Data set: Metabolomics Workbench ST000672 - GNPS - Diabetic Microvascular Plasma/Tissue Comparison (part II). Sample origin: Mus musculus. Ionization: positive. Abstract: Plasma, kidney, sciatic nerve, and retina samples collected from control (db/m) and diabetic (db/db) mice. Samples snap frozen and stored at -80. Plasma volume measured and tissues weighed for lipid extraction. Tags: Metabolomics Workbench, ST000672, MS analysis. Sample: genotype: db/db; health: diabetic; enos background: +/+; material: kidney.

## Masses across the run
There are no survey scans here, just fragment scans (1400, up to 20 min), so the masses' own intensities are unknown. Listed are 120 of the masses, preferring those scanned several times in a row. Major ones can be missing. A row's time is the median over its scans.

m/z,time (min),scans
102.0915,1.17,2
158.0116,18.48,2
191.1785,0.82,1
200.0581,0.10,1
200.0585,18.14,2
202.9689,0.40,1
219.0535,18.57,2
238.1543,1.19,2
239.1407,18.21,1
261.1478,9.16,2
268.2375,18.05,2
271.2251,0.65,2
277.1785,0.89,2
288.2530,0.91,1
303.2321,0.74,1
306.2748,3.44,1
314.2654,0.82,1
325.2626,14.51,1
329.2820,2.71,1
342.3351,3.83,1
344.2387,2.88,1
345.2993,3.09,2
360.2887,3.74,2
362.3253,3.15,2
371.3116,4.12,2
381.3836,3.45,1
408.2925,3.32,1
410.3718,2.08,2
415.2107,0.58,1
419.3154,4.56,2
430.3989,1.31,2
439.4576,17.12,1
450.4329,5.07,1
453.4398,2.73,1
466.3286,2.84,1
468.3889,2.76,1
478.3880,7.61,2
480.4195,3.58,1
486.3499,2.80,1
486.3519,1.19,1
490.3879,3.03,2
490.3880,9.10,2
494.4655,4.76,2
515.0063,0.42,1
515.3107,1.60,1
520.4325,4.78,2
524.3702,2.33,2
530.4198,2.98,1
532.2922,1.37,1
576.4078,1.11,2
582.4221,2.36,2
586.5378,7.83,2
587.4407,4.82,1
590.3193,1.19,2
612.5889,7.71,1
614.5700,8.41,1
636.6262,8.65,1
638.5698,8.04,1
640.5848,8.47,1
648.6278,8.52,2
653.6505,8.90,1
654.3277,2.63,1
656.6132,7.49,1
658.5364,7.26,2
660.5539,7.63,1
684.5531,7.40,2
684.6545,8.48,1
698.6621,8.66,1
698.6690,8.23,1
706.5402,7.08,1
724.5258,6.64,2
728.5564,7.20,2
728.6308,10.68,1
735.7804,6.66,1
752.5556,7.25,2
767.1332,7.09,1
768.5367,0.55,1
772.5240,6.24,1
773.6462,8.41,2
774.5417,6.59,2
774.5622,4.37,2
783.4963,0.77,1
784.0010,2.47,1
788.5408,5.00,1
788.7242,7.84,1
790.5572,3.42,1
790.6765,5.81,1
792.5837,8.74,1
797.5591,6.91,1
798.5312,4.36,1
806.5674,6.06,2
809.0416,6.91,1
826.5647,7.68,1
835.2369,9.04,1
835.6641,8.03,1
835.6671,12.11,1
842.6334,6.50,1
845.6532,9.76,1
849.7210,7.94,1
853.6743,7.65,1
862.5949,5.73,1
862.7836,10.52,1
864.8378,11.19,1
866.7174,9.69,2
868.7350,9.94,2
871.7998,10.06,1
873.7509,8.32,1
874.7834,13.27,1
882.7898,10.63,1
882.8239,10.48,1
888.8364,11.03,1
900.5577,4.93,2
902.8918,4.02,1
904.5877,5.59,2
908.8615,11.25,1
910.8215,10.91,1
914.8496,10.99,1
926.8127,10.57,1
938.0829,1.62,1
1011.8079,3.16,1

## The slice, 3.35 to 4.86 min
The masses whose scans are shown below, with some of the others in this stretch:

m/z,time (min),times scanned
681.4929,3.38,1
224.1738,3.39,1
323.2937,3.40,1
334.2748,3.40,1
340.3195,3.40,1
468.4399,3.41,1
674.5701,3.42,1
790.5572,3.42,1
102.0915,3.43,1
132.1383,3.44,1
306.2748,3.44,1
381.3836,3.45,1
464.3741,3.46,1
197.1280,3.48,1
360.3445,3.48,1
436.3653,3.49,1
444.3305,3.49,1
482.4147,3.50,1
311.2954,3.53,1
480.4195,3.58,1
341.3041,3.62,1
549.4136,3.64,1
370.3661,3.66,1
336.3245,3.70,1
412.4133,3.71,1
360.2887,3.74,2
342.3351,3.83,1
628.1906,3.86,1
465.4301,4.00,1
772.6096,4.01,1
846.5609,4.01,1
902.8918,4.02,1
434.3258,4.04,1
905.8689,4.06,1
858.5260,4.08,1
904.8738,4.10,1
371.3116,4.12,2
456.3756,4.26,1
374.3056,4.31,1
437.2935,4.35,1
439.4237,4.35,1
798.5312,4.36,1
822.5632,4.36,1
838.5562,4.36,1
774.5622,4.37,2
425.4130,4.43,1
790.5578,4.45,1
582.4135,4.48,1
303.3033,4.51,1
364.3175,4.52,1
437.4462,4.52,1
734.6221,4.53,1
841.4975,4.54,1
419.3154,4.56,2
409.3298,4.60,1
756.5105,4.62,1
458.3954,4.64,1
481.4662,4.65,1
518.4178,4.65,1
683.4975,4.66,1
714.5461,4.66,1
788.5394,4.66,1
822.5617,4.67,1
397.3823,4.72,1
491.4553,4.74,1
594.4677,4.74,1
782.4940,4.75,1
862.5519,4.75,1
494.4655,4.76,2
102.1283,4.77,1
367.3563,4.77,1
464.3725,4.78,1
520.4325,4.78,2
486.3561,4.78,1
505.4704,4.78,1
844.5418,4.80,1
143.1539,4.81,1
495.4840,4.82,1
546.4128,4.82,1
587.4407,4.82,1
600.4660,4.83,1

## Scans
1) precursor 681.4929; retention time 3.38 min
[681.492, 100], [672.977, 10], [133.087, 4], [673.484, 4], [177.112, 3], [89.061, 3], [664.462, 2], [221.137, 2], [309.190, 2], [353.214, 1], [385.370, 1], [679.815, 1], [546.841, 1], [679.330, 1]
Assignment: Fragments with one fitting formula: 133.087 C6H13O3+, 89.061 C4H9O2+. Commonly read as 133.087 (polyethylene glycol unit), 89.061 (polyethylene glycol unit), though other structures fit. No formula scored well. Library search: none.

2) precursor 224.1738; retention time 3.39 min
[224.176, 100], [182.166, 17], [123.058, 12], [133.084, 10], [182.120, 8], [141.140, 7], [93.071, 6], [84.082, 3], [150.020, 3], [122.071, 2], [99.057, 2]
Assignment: Fragments with one fitting formula: 84.082 C5H10N+. Commonly read as 84.082 (lysine or pipecolate immonium), though other structures fit. No formula scored well. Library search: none.

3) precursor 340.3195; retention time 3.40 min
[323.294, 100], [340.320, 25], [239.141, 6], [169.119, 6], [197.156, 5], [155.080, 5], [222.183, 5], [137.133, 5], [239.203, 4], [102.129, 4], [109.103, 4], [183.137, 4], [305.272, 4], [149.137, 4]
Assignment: Composition C21H42NO2+; not identified further. Confidence 0.97.
Peak formulas, by exact mass: 137.133 C10H17+; 323.294 C21H39O2+ (loss of NH3); 340.320 C21H42NO2+ (precursor)

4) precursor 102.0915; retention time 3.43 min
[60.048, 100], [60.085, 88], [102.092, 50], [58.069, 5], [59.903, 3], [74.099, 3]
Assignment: Best ion formula, uncertain: C5H12NO+.

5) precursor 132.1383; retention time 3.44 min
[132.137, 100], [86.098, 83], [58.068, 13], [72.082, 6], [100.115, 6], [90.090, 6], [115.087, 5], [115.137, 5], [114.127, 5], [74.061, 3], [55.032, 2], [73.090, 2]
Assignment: Ion C7H18NO+, likely [M+H]+ of C7H17NO; structure open. Confidence 0.92. Likely class: Organonitrogen compounds.
Peak formulas, by exact mass: 72.082 C4H10N+ (loss of C3H8O); 86.098 C5H12N+ (loss of C2H6O); 114.127 C7H16N+ (loss of H2O); 132.137 C7H18NO+ (precursor)

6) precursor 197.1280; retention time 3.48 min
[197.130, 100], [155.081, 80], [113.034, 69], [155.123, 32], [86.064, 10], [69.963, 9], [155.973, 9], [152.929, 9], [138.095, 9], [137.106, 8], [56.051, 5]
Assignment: Losses from the precursor: C3H6 to 155.081. Fragments with one fitting formula: 113.034 C4H5N2O2+. No formula scored well. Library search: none.

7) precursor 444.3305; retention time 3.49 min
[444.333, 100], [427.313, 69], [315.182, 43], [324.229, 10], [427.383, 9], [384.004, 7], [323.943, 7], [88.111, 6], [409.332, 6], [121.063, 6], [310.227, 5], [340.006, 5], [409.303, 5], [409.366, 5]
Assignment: Best ion formula, uncertain: C24H46NO6+. This spectrum alone may not be enough to confirm it.

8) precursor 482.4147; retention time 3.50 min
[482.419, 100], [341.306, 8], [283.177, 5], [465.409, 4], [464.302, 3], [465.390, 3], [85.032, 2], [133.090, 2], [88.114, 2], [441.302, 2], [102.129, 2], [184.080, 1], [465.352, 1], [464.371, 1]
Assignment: Losses from the precursor: NH3 to 465.390. No formula scored well. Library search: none.

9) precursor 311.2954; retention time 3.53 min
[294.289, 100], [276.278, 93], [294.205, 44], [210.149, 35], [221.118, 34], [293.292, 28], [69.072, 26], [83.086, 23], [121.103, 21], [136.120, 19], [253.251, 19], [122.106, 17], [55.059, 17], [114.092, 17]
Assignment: Fragments with one fitting formula: 83.086 C6H11+. No formula scored well. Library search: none.

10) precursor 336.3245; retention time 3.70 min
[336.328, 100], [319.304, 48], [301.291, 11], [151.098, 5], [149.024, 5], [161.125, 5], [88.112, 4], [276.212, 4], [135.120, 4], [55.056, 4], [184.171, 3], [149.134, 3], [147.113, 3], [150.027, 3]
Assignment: Composition C22H42NO+; not identified further. A better scan would help confirm this.

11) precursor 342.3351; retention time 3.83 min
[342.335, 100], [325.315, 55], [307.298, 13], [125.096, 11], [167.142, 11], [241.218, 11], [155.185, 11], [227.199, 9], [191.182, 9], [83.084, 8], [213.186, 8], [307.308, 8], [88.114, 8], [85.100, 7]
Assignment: Best ion formula, uncertain: C21H44NO2+.

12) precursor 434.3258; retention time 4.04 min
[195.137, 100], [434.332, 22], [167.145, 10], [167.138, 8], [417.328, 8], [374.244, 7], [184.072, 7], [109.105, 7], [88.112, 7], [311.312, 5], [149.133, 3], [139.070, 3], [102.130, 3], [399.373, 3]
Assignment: Candidate ion formulas, none certain: C26H44NO4+ 0.54. If right, neutral C26H43NO4, [M+H]+. Under C26H44NO4+: fragment formulas: 195.137 C12H19O2+, 88.112 C5H14N+. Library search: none.

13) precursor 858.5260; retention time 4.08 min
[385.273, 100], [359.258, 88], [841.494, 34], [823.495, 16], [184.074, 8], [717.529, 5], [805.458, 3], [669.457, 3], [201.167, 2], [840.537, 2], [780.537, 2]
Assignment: Best ion formula, uncertain: C48H77NO10P+.
Peak formulas, by exact mass: 184.074 C5H15NO4P+; 359.258 C23H35O3+; 823.495 C48H72O9P+ (loss of H2O + NH3)

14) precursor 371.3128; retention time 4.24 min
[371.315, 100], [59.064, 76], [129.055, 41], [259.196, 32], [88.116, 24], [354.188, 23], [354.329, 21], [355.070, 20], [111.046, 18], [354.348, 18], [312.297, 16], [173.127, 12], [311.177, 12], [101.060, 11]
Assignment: Composition C22H43O4+; not identified further. A better scan would help confirm this.

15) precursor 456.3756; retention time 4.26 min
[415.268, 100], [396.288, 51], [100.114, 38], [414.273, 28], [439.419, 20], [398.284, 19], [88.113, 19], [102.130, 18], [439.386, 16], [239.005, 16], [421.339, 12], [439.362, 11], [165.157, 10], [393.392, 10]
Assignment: Losses from the precursor: H2O + NH3 to 421.339. Fragments with one fitting formula: 88.113 C5H14N+. No formula scored well. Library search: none.

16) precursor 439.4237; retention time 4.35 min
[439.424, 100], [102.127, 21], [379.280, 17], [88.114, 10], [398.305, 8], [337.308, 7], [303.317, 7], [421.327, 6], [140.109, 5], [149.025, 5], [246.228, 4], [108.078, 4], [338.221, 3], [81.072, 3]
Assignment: Fragments with one fitting formula: 102.127 C6H16N+. No formula scored well. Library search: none.

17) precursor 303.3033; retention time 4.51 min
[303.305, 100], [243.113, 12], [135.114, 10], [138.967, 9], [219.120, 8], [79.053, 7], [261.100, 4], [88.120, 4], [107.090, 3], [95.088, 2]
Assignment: Best ion formula, uncertain: C22H39+. A better scan would help confirm this.

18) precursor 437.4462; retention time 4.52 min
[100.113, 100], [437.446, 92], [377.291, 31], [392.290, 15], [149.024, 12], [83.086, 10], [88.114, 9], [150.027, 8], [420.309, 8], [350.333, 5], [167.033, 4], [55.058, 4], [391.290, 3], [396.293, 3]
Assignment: Ion C28H57N2O+, likely [M+H]+ of C28H56N2O; structure open. Confidence 0.95.
Peak formulas, by exact mass: 83.086 C6H11+; 100.113 C6H14N+; 437.446 C28H57N2O+ (precursor)

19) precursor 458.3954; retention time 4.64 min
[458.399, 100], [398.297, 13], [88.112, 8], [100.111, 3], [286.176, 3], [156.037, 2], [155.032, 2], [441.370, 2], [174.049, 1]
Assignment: Losses from the precursor: NH3 to 441.370. Fragments with one fitting formula: 88.112 C5H14N+. No formula scored well. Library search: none.

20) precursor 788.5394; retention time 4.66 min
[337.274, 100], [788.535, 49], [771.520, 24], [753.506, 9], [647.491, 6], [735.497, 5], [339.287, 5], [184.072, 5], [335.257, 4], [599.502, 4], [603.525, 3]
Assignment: Ion C42H79NO10P+, likely [M+NH4]+ of C42H75O10P; structure open. Confidence 0.97. Likely class: Glycerophospholipids.
Peak formulas, by exact mass: 335.257 C21H35O3+; 337.274 C21H37O3+; 647.491 C39H67O7+; 735.497 C42H72O8P+ (loss of 2 H2O + NH3); 753.506 C42H74O9P+ (loss of H2O + NH3); 771.520 C42H76O10P+ (loss of NH3); 788.535 C42H79NO10P+ (precursor)

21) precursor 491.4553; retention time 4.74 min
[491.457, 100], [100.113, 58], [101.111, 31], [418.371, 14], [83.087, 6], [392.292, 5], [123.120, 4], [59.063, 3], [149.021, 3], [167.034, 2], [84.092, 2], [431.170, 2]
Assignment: [M+H]+ of C31H58N2O2; a weak lead is CCCCCCCCCCCCCCCCCCC1CC(=O)N(C2CC(C)(C)NC(C)(C)C2)C1=O or something close to it. A better scan would help confirm this. Confidence 0.64.
Peak formulas, by exact mass: 100.113 C6H14N+; 418.371 C27H48NO2+ (loss of C4H11N); 491.457 C31H59N2O2+ (precursor)

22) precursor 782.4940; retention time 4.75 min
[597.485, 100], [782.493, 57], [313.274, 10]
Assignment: Best ion formula, uncertain: C42H73NO10P+.

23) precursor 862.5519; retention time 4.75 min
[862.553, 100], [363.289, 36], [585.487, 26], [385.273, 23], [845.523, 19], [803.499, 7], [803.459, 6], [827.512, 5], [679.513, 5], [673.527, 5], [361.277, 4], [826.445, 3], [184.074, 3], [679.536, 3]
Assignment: Best ion formula, uncertain: C48H81NO10P+.
Peak formulas, by exact mass: 184.074 C5H15NO4P+; 363.289 C23H39O3+; 585.487 C38H65O4+; 862.553 C48H81NO10P+ (precursor)

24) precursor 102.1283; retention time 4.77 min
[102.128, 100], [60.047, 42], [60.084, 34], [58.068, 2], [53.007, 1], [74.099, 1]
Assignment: Best ion formula, uncertain: C6H16N+.

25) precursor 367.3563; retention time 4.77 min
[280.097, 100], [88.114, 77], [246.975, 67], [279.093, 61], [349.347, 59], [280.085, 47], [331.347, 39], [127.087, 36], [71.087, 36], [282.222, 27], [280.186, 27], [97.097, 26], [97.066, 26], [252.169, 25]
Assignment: Losses from the precursor: H2O to 349.347. No formula scored well. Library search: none.

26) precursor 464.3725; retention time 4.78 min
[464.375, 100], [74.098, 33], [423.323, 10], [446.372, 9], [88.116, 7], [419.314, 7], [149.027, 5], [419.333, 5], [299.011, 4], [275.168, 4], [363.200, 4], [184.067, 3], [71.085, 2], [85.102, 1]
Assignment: Best ion formula, uncertain: C28H50NO4+. A better scan would help confirm this.

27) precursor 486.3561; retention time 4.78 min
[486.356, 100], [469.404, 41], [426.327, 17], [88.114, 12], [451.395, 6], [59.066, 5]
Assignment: Best ion formula, uncertain: C28H49NNaO4+. Another ion of the same compound would help confirm this.

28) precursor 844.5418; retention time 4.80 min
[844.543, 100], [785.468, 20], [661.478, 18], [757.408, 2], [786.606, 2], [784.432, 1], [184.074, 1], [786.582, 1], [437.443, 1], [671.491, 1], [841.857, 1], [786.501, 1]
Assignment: Best ion formula, uncertain: C46H80NNaO9P+. A better scan would help confirm this.

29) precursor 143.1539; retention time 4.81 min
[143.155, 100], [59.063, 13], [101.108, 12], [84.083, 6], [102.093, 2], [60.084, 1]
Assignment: Ion C8H19N2+, likely [M+H]+ of C8H18N2; structure open.

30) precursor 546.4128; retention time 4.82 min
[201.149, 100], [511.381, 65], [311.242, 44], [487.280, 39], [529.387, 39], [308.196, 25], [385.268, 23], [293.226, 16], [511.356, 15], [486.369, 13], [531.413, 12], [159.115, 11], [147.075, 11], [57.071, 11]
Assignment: Best ion formula, uncertain: C33H56NO5+. Confidence 0.80.
Peak formulas, by exact mass: 201.149 C11H21O3+; 293.226 C22H29+; 308.196 C18H28O4+•; 486.369 C31H50O4+•; 511.381 C33H51O4+ (loss of H2O + NH3); 529.387 C33H53O5+ (loss of NH3)

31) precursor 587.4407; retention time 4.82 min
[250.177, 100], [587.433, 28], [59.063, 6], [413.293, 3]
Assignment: Best ion formula, uncertain: C35H59N2O5+. Another ion of the same compound would help confirm this. Confidence 0.77.

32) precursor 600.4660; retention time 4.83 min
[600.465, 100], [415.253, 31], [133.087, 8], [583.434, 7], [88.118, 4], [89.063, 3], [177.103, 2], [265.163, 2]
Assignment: Polidocanol, CCCCCCCCCCCCOCCOCCOCCOCCOCCOCCOCCOCCOCCO or a close isomer (C30H62O10, [M+NH4]+). Confidence 0.94. Likely class: Organooxygen compounds.
Peak formulas, by exact mass: 133.087 C6H13O3+; 265.163 C12H25O6+; 415.253 C18H39O10+ (loss of C12H27N); 600.465 C30H66NO10+ (precursor)
Candidates for C30H62O10 [M+NH4]+, with the chance of each: Polidocanol, CCCCCCCCCCCCOCCOCCOCCOCCOCCOCCOCCOCCOCCO, p=41%; something else, p=59%

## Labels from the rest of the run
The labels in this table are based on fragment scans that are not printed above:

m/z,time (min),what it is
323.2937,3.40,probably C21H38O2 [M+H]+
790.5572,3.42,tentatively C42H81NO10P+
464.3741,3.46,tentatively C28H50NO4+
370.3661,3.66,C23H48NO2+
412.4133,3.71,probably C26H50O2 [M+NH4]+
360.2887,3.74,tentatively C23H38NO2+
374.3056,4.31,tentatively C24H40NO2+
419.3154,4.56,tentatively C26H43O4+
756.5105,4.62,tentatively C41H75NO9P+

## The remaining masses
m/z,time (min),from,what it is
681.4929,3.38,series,"likely a PEG-type polymer or detergent, in a series with steps of C2H4O"
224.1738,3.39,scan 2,no label
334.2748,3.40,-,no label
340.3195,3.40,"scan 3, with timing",probably [M+NH4]+ of the molecule that gives 323.2937 (C21H38O2)
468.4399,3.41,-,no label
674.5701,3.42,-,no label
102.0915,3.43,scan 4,tentatively C5H12NO+
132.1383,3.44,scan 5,probably C7H17NO [M+H]+
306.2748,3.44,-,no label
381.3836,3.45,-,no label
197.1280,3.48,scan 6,no label
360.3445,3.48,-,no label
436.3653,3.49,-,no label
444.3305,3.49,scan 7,tentatively C24H46NO6+
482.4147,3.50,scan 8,no label
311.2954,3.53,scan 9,no label
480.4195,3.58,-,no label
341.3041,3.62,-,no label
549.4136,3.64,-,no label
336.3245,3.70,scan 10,probably C22H42NO+
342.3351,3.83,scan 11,tentatively C21H44NO2+
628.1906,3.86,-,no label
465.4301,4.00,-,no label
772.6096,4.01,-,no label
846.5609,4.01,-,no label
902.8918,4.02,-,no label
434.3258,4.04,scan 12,no label
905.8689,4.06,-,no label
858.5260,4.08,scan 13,tentatively C48H77NO10P+
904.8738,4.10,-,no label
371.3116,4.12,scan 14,probably C22H43O4+
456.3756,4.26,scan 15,no label
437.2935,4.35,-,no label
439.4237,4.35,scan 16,no label
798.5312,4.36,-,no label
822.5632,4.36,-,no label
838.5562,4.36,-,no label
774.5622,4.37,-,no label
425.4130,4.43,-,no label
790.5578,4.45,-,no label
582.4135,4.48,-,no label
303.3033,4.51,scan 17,tentatively C22H39+
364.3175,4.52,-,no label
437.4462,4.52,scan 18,probably C28H56N2O [M+H]+
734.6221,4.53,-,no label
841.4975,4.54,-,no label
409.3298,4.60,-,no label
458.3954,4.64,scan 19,no label
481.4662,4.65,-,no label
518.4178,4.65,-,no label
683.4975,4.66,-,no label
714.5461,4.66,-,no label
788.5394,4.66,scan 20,probably C42H75O10P [M+NH4]+
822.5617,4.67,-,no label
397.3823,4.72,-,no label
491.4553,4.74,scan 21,"tentatively CCCCCCCCCCCCCCCCCCC1CC(=O)N(C2CC(C)(C)NC(C)(C)C2)C1=O or an isomer, C31H58N2O2 [M+H]+, usually a lab contaminant"
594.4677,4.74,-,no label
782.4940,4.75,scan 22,tentatively C42H73NO10P+
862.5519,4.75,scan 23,tentatively C48H81NO10P+
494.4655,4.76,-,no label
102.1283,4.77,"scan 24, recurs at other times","tentatively C6H16N+ (perhaps background, or a peak's tail)"
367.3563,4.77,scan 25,no label
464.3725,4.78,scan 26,tentatively C28H50NO4+
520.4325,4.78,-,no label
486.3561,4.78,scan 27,tentatively C28H49NNaO4+
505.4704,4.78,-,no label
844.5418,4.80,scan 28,tentatively C46H80NNaO9P+
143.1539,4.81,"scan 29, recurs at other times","probably C8H18N2 [M+H]+ (perhaps background, or a peak's tail)"
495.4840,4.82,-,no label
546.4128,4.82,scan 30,tentatively C33H56NO5+
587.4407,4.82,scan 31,tentatively C35H59N2O5+
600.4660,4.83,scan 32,"Polidocanol or an isomer, C30H62O10 [M+NH4]+, usually a lab contaminant"

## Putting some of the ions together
- At 3.40 min, 2 masses probably come from one molecule, C21H38O2: 323.2937 [M+H]+ and 340.3195 [M+NH4]+.